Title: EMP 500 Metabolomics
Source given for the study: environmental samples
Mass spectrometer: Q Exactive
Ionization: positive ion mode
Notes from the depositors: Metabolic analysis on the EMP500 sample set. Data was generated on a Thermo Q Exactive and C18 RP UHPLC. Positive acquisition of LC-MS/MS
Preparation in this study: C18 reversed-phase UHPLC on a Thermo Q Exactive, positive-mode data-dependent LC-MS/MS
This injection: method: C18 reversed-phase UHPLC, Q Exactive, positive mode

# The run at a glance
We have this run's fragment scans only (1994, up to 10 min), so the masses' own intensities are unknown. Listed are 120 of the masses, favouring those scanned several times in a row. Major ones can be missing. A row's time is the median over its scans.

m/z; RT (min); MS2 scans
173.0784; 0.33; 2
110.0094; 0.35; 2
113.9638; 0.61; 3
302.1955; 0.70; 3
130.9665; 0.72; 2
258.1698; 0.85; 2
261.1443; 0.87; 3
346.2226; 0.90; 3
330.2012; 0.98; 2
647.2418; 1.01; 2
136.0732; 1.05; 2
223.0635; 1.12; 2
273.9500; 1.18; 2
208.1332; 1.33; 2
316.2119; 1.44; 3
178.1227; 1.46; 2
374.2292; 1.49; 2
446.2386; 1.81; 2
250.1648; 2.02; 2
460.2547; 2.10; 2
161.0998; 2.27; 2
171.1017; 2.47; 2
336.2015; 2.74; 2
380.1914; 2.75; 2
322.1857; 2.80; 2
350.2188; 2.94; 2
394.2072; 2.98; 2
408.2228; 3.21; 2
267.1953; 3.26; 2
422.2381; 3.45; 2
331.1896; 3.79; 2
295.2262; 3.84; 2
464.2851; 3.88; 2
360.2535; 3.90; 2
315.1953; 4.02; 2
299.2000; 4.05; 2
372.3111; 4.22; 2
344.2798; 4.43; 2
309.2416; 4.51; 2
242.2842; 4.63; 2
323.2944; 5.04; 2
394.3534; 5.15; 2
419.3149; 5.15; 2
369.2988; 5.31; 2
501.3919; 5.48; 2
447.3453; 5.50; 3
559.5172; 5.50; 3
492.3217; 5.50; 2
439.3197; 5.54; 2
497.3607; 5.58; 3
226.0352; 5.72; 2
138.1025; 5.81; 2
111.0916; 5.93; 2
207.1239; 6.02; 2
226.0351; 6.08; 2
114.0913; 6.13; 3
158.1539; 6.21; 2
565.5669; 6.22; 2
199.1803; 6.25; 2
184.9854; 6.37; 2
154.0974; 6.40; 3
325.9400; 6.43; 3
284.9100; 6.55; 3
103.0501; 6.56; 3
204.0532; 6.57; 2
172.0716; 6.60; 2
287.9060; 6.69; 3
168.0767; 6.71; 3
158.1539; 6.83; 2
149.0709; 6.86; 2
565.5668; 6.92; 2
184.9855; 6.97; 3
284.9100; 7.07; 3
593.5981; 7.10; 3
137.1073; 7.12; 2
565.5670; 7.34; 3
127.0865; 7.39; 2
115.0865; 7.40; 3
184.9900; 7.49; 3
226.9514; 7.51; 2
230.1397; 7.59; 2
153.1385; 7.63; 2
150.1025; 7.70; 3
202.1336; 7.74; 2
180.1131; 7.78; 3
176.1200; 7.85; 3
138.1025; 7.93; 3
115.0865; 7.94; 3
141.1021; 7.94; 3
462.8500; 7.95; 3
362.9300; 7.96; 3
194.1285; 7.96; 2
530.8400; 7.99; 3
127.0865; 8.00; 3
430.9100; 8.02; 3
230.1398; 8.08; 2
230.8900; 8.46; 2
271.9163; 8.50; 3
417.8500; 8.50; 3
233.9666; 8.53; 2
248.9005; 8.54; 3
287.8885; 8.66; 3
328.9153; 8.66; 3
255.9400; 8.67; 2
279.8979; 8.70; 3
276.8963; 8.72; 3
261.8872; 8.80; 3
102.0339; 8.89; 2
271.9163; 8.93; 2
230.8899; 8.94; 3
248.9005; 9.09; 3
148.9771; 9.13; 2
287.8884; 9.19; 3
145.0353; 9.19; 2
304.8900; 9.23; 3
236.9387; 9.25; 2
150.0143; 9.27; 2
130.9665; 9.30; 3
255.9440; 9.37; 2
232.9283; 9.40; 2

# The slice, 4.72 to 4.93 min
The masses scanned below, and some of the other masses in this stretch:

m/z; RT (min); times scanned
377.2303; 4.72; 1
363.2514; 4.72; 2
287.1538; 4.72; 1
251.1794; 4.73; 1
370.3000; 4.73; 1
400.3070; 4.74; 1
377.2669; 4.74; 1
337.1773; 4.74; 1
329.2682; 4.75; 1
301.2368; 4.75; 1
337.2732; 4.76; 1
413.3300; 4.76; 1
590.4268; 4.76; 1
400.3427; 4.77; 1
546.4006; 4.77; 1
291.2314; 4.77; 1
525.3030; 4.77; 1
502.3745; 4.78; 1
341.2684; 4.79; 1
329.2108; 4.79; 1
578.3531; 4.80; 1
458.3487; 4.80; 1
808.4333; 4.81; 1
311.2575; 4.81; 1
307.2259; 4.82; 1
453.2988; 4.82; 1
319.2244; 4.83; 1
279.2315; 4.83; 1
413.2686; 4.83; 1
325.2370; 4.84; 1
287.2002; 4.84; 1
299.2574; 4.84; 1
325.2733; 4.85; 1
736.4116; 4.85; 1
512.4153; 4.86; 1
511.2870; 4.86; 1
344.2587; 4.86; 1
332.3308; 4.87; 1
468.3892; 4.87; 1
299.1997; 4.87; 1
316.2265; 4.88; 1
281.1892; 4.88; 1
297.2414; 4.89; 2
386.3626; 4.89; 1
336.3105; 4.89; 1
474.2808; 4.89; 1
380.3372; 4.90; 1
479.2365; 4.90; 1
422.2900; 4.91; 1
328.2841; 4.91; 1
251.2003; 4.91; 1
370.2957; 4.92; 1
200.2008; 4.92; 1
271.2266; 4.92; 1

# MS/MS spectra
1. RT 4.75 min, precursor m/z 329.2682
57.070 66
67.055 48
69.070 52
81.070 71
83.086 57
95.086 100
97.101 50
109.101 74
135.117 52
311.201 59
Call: Assigned product ions: 109.101 C8H13+, 95.086 C7H11+, 83.086 C6H11+, 81.070 C6H9+, 69.070 C5H9+, 57.070 C4H9+. Tentatively Nonadecandioic acid, O=C(O)CCCCCCCCCCCCCCCCCC(=O)O or a related isomer (C19H36O4, [M+H]+). Estimated probability 0.50. Class: Fatty Acyls.
Structure candidates for C19H36O4 [M+H]+, most likely first: Nonadecandioic acid, O=C(O)CCCCCCCCCCCCCCCCCC(=O)O: 0.43; something else: 0.57

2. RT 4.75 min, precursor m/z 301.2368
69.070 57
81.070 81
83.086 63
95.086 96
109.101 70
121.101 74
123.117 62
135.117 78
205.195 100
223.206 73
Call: Assigned product ions: 205.195 C15H25+, 135.117 C10H15+, 95.086 C7H11+, 81.070 C6H9+. Ion C17H33O4+, likely [M+H]+ of C17H32O4; structure open. Estimated probability 0.93.

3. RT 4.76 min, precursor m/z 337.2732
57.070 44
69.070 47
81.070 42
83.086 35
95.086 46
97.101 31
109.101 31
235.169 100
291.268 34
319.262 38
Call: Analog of FA 18:2; mass difference +56.0262, +C3H4O. 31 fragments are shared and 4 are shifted. That gives C21H36O3 ([M+H]+). Treat the relationship as a lead only.

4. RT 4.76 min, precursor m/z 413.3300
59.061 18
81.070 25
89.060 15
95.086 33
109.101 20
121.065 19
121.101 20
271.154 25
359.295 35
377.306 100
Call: Small ions: 121.101 C9H13+, 109.101 C8H13+, 95.086 C7H11+, 81.070 C6H9+, 59.061 C2H7N2+.

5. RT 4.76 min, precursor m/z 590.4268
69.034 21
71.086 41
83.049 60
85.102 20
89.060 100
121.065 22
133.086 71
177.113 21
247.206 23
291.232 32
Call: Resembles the [M+NH4]+ spectrum of Nonoxynol-9 (CCCCCCCCCc1ccc(OCCOCCOCCOCCOCCOCCOCCOCCOCCO)cc1, m/z 634.4525); the precursor differs by -C2H4O. (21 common, 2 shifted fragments) So [M+NH4]+ of C31H56O9. The link is tentative.

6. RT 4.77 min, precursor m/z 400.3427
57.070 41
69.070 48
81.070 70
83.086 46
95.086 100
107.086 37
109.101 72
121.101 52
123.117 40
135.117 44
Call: Tentatively the lipid MG 20:2 (C23H42O4, [M+NH4]+). Estimated probability 0.87.

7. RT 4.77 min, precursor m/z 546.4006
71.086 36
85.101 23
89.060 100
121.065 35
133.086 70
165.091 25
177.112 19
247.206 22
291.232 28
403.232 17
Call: Assigned ions: 291.232 C19H31O2+, 121.065 C8H9O+, 71.086 C5H11+. Tentatively CCCCCCCCCc1ccc(OCCOCCOCCOCCOCCOCCOCCO)cc1 or a related isomer (C29H52O8, [M+NH4]+). Estimated probability 0.52.
Structure candidates for C29H52O8 [M+NH4]+, most likely first: CCCCCCCCCc1ccc(OCCOCCOCCOCCOCCOCCOCCO)cc1: 0.22; CCCCCCC(C)(C)c1ccc(OCCOCCOCCOCCOCCOCCOCCO)cc1: 0.18; something else: 0.60

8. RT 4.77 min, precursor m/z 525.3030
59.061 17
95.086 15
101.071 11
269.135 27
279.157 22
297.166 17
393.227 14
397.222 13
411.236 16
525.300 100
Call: Small ions: 101.071 C4H9N2O+, 95.086 C7H11+, 59.061 C2H7N2+.

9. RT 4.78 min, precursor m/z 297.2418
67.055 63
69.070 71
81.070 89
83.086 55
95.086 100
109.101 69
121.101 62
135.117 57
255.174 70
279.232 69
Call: Neutral losses: H2O to 279.232. Tentatively the lipid FA 18:1;O2 (C18H34O4, [M+H-H2O]+). Estimated probability 0.53.

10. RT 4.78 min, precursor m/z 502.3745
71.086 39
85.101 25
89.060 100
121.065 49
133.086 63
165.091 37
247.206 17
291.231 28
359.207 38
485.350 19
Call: Neutral losses: NH3 to 485.350. Fragments: 121.065 C8H9O+, 71.086 C5H11+. Tentatively CCCCCCCCCc1ccc(OCCOCCOCCOCCOCCOCCO)cc1 or a related isomer (C27H48O7, [M+NH4]+). Estimated probability 0.52.
Structure candidates for C27H48O7 [M+NH4]+, most likely first: CCCCCCCCCc1ccc(OCCOCCOCCOCCOCCOCCO)cc1: 0.19; CCCCCCC(C)(C)c1ccc(OCCOCCOCCOCCOCCOCCO)cc1: 0.06; CCCCCCCCCc1ccccc1OCCOCCOCCOCCOCCOCCO: 0.03; something else: 0.72

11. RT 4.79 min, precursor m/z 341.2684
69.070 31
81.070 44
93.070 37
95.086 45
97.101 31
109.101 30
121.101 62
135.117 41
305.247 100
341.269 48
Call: Ion formula C20H37O4+; adduct and structure open. Estimated probability 1.00.

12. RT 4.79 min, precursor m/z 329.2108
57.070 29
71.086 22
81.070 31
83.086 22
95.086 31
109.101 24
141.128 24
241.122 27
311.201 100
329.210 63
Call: Ion formula C21H29O3+; adduct and structure open. Estimated probability 0.99.

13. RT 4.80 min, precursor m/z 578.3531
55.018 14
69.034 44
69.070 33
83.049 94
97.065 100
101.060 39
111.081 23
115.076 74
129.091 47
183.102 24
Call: Assigned product ions: 97.065 C6H9O+, 83.049 C5H7O+. Ion C28H52NO11+, likely [M+NH4]+ of C28H48O11; structure open. Estimated probability 0.93. Class: Carboxylic acids and derivatives.

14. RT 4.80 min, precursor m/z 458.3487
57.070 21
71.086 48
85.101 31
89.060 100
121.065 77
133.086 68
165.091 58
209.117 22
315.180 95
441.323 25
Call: Neutral losses: NH3 to 441.323. Ion C25H48NO6+, likely [M+NH4]+ of C25H44O6; structure open. Estimated probability 0.97.
Structure candidates for C25H44O6 [M+NH4]+, most likely first: CCCCCCC(C)(C)c1ccc(OCCOCCOCCOCCOCCO)cc1: 0.28; CCCCCCCCCc1ccc(OCCOCCOCCOCCOCCO)cc1: 0.14; something else: 0.58

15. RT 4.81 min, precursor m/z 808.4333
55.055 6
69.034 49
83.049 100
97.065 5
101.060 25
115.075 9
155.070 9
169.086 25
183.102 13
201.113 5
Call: Assigned product ions: 83.049 C5H7O+, 69.034 C4H5O+. Ion C38H66NO17+, likely [M+NH4]+ of C38H62O17; structure open. Estimated probability 0.74.

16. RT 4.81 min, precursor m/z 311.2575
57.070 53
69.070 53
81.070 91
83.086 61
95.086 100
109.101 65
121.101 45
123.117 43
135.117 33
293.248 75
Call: Elutes with scan 1, and the two masses fit one molecule, C19H36O4, as [M+H]+ there and [M+H-H2O]+ here. So this ion is probably C19H35O3+.

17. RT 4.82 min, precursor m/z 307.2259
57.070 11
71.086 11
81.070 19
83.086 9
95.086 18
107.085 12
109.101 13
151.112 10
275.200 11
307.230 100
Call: Fragments: 95.086 C7H11+, 81.070 C6H9+. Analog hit: 8-hydroxy-8-(3-octyloxiran-2-yl)octanoic acid | CCCCCCCCC1OC1C(O)CCCCCCC(=O)O | [M+H-2H2O]+ | delta +27.9949 | +CO. (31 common, 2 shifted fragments) That gives C19H31O3+. The link is tentative.

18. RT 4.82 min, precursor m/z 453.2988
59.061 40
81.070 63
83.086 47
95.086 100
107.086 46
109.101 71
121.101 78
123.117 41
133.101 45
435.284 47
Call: Tentative composition C29H41O4+. This scan alone may not settle the call. Estimated probability 0.78.
Structure candidates for C29H40O4 [M+H]+, most likely first: CC1=C(O)C(O)C=C2C1=CC=C1C2(C)CCC2(C)C3CC(C)(C(=O)O)CCC3(C)CCC12C: 0.17; something else: 0.83

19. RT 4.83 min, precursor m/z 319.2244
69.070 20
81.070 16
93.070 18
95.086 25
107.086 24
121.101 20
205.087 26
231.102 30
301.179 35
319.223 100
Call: Small ions: 121.101 C9H13+, 107.086 C8H11+, 95.086 C7H11+, 93.070 C7H9+, 69.070 C5H9+.

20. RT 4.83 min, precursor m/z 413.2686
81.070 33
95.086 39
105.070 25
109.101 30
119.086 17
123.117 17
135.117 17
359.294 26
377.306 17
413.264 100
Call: Small ions: 119.086 C9H11+, 109.101 C8H13+, 105.070 C8H9+, 95.086 C7H11+, 81.070 C6H9+. Tentative formulas, best first: C26H37O4+ 0.34.

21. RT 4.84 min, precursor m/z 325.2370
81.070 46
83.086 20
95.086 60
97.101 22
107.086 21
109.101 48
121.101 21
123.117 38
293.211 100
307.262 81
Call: Neutral losses: CH4O to 293.211. Tentatively the lipid FA 18:3;O2 methyl ester (C19H32O4, [M+H]+). Estimated probability 0.51.

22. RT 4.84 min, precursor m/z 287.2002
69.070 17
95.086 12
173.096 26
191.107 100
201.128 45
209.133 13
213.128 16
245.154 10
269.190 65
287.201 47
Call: Ion formula C19H27O2+; adduct and structure open. Estimated probability 1.00.

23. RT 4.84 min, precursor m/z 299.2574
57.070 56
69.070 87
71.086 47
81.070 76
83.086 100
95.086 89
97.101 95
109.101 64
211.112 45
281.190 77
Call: Ion formula C18H35O3+; adduct and structure open. Estimated probability 1.00.

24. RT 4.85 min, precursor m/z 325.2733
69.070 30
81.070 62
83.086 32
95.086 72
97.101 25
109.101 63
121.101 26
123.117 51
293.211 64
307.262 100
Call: Ion formula C20H37O3+; adduct and structure open. Estimated probability 1.00.

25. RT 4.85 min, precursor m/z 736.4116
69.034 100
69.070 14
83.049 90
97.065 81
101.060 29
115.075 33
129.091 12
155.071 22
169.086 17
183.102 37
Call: Small ions: 69.070 C5H9+, 69.034 C4H5O+. Tentative formulas, best first: C35H62NO15+ 0.30.

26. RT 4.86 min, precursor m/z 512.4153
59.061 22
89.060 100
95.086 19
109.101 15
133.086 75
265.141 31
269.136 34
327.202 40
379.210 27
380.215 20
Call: Tentative composition C26H58NO8+. Estimated probability 0.59.
Structure candidates for C26H54O8 [M+NH4]+, most likely first: Dodecylheptaglycol, CCCCCCCCCCCCOCCOCCOCCOCCOCCOCCOCCO: 0.20; something else: 0.80

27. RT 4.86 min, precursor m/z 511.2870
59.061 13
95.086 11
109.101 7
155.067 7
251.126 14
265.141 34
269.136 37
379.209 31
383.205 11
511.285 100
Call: Ion C25H44NaO9+, likely [M+Na]+ of C25H44O9; structure open. This ion alone may not settle the call. Estimated probability 0.75.

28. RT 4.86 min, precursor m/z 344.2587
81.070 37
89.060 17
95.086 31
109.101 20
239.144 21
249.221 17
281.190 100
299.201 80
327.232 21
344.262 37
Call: Neutral losses: NH3 to 327.232, C2H7N to 299.201. Ion C22H34NO2+, likely [M+NH4]+ of C22H30O2; structure open. Estimated probability 0.74.

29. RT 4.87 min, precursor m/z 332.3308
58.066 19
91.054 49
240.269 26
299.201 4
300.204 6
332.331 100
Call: Assigned ions: 240.269 C16H34N+, 91.054 C7H7+, 58.066 C3H8N+. [M]+ of C23H42N; probably Benzyl-dimethyl-tetradecylammonium, CCCCCCCCCCCCCC[N+](C)(C)Cc1ccccc1 or a near isomer. Estimated probability 0.85.

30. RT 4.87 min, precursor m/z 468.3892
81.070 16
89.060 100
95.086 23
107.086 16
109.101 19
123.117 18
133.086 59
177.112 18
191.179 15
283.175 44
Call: Tentatively Hexaethylene glycol monododecyl ether, CCCCCCCCCCCCOCCOCCOCCOCCOCCOCCO or a related isomer (C24H50O7, [M+NH4]+). Estimated probability 0.62. Class: Organooxygen compounds. This scan alone may not settle the call.

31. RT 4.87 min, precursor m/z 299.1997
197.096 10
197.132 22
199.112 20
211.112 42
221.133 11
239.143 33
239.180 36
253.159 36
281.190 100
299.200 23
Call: Peaks explained: 281.190 C20H25O+, 253.159 C18H21O+, 239.180 C18H23+, 239.143 C17H19O+, 211.112 C15H15O+, 197.132 C15H17+. Ion formula C20H27O2+; adduct and structure open. Estimated probability 1.00.

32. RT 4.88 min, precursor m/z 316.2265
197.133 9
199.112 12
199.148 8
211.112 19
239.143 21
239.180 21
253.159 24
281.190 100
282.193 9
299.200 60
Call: Assigned product ions: 299.200 C20H27O2+, 281.190 C20H25O+, 253.159 C18H21O+. Ion formula C20H30NO2+; adduct and structure open. Estimated probability 1.00.

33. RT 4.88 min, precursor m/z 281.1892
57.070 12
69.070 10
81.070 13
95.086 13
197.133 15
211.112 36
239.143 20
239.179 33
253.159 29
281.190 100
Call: Ion formula C20H25O+; adduct and structure open. Estimated probability 0.99.

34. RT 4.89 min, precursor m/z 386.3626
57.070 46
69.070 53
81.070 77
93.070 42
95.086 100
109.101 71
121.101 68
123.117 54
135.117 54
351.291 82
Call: Tentative composition C23H48NO3+. Estimated probability 0.64.

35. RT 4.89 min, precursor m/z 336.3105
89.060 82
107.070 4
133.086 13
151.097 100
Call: [M+NH4]+ of C18H38O4; probably Triethylene Glycol Monododecyl Ether, CCCCCCCCCCCCOCCOCCOCCO or a near isomer. Estimated probability 0.77. Class: Organooxygen compounds.

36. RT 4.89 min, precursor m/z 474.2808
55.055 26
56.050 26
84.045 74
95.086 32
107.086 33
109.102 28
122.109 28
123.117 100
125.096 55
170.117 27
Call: Ion C22H40N3O8+, likely [M+NH4]+ of C22H36N2O8; structure open. This ion alone may not settle the call. Estimated probability 0.81.

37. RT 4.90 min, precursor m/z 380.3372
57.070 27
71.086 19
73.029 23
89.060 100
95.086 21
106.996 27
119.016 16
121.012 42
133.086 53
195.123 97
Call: Tentatively 3,6,9,12-Tetraoxatetracosan-1-ol, CCCCCCCCCCCCOCCOCCOCCOCCO or a related isomer (C20H42O5, [M+NH4]+). Estimated probability 0.65. Class: Organooxygen compounds.
Structure candidates for C20H42O5 [M+NH4]+, most likely first: 3,6,9,12-Tetraoxatetracosan-1-ol, CCCCCCCCCCCCOCCOCCOCCOCCO: 0.43; 2-[2-[2-[2-(5-methylundecoxy)ethoxy]ethoxy]ethoxy]ethanol, CCCCCCC(C)CCCCOCCOCCOCCOCCO: 0.03; something else: 0.54

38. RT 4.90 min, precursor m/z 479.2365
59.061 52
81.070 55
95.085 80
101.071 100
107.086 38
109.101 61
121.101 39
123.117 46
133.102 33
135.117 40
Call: Comes out with scan 36, and together they fit one molecule, C22H36N2O8, as [M+NH4]+ there and [M+Na]+ here. So this ion is probably C22H36N2NaO8+.

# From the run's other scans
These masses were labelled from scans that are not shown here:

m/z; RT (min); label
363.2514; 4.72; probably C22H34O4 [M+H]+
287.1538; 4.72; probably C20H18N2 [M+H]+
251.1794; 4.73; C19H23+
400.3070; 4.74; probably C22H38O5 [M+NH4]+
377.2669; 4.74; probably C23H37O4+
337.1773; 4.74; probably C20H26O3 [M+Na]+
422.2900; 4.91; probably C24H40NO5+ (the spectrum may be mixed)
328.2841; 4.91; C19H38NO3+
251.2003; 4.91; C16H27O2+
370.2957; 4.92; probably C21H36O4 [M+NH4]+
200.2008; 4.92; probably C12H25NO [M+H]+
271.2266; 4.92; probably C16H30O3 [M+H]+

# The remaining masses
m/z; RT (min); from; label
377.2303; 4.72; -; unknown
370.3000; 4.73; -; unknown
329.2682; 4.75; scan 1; tentatively Nonadecandioic acid or an isomer, C19H36O4 [M+H]+
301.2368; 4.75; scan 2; probably C17H32O4 [M+H]+
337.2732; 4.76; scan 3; probably C21H36O3 [M+H]+
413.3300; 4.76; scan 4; unknown
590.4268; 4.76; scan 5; probably C31H56O9 [M+NH4]+
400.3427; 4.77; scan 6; tentatively MG 20:2, C23H42O4 [M+NH4]+
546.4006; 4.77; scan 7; tentatively CCCCCCCCCc1ccc(OCCOCCOCCOCCOCCOCCOCCO)cc1 or an isomer, C29H52O8 [M+NH4]+, usually a lab contaminant
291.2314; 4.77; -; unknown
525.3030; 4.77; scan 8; unknown
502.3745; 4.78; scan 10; tentatively CCCCCCCCCc1ccc(OCCOCCOCCOCCOCCOCCO)cc1 or an isomer, C27H48O7 [M+NH4]+, usually a lab contaminant
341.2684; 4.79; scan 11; C20H37O4+
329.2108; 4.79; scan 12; C21H29O3+
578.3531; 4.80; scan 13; probably C28H48O11 [M+NH4]+
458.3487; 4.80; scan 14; probably C25H44O6 [M+NH4]+
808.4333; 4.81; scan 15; probably C38H62O17 [M+NH4]+
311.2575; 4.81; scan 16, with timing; probably [M+H-H2O]+ of the molecule that gives 329.2682 (tentatively Nonadecandioic acid or an isomer)
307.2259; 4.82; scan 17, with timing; probably [M+H-H2O]+ of the molecule that gives 325.2370 (tentatively FA 18:3;O2 methyl ester)
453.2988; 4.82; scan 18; tentatively C29H41O4+
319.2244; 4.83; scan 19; unknown
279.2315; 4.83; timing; probably [M+H-2H2O]+ of the molecule that gives 297.2414 (tentatively FA 18:1;O2)
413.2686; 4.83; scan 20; unknown
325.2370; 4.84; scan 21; tentatively FA 18:3;O2 methyl ester, C19H32O4 [M+H]+
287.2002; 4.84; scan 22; C19H27O2+
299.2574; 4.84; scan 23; C18H35O3+
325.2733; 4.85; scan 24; C20H37O3+
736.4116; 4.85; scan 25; unknown
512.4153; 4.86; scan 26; tentatively C26H58NO8+
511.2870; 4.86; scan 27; probably C25H44O9 [M+Na]+
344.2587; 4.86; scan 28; probably C22H30O2 [M+NH4]+
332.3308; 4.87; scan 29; likely Benzyl-dimethyl-tetradecylammonium or an isomer, C23H42N [M]+, usually a lab contaminant
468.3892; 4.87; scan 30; tentatively Hexaethylene glycol monododecyl ether or an isomer, C24H50O7 [M+NH4]+, usually a lab contaminant
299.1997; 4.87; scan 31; C20H27O2+
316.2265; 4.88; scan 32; C20H30NO2+
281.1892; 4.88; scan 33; C20H25O+
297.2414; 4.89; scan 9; tentatively FA 18:1;O2, C18H34O4 [M+H-H2O]+
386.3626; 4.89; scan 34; tentatively C23H48NO3+
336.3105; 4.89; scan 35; likely Triethylene Glycol Monododecyl Ether or an isomer, C18H38O4 [M+NH4]+, usually a lab contaminant
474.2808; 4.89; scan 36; probably C22H36N2O8 [M+NH4]+
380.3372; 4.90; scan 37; tentatively 3,6,9,12-Tetraoxatetracosan-1-ol or an isomer, C20H42O5 [M+NH4]+, usually a lab contaminant
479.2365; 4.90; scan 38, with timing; probably [M+Na]+ of the molecule that gives 474.2808 (C22H36N2O8)

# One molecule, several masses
- At 4.75 min, 2 masses probably come from one molecule, tentatively Nonadecandioic acid or an isomer (C19H36O4): 329.2682 [M+H]+ and 311.2575 [M+H-H2O]+.
- At 4.84 min, 2 masses probably come from one molecule, tentatively FA 18:3;O2 methyl ester (C19H32O4): 325.2370 [M+H]+ and 307.2259 [M+H-H2O]+.
- At 4.89 min, 2 masses probably come from one molecule, tentatively FA 18:1;O2 (C18H34O4): 297.2414 [M+H-H2O]+ and 279.2315 [M+H-2H2O]+.
- At 4.89 min, 2 masses probably come from one molecule, C22H36N2O8: 474.2808 [M+NH4]+ and 479.2365 [M+Na]+.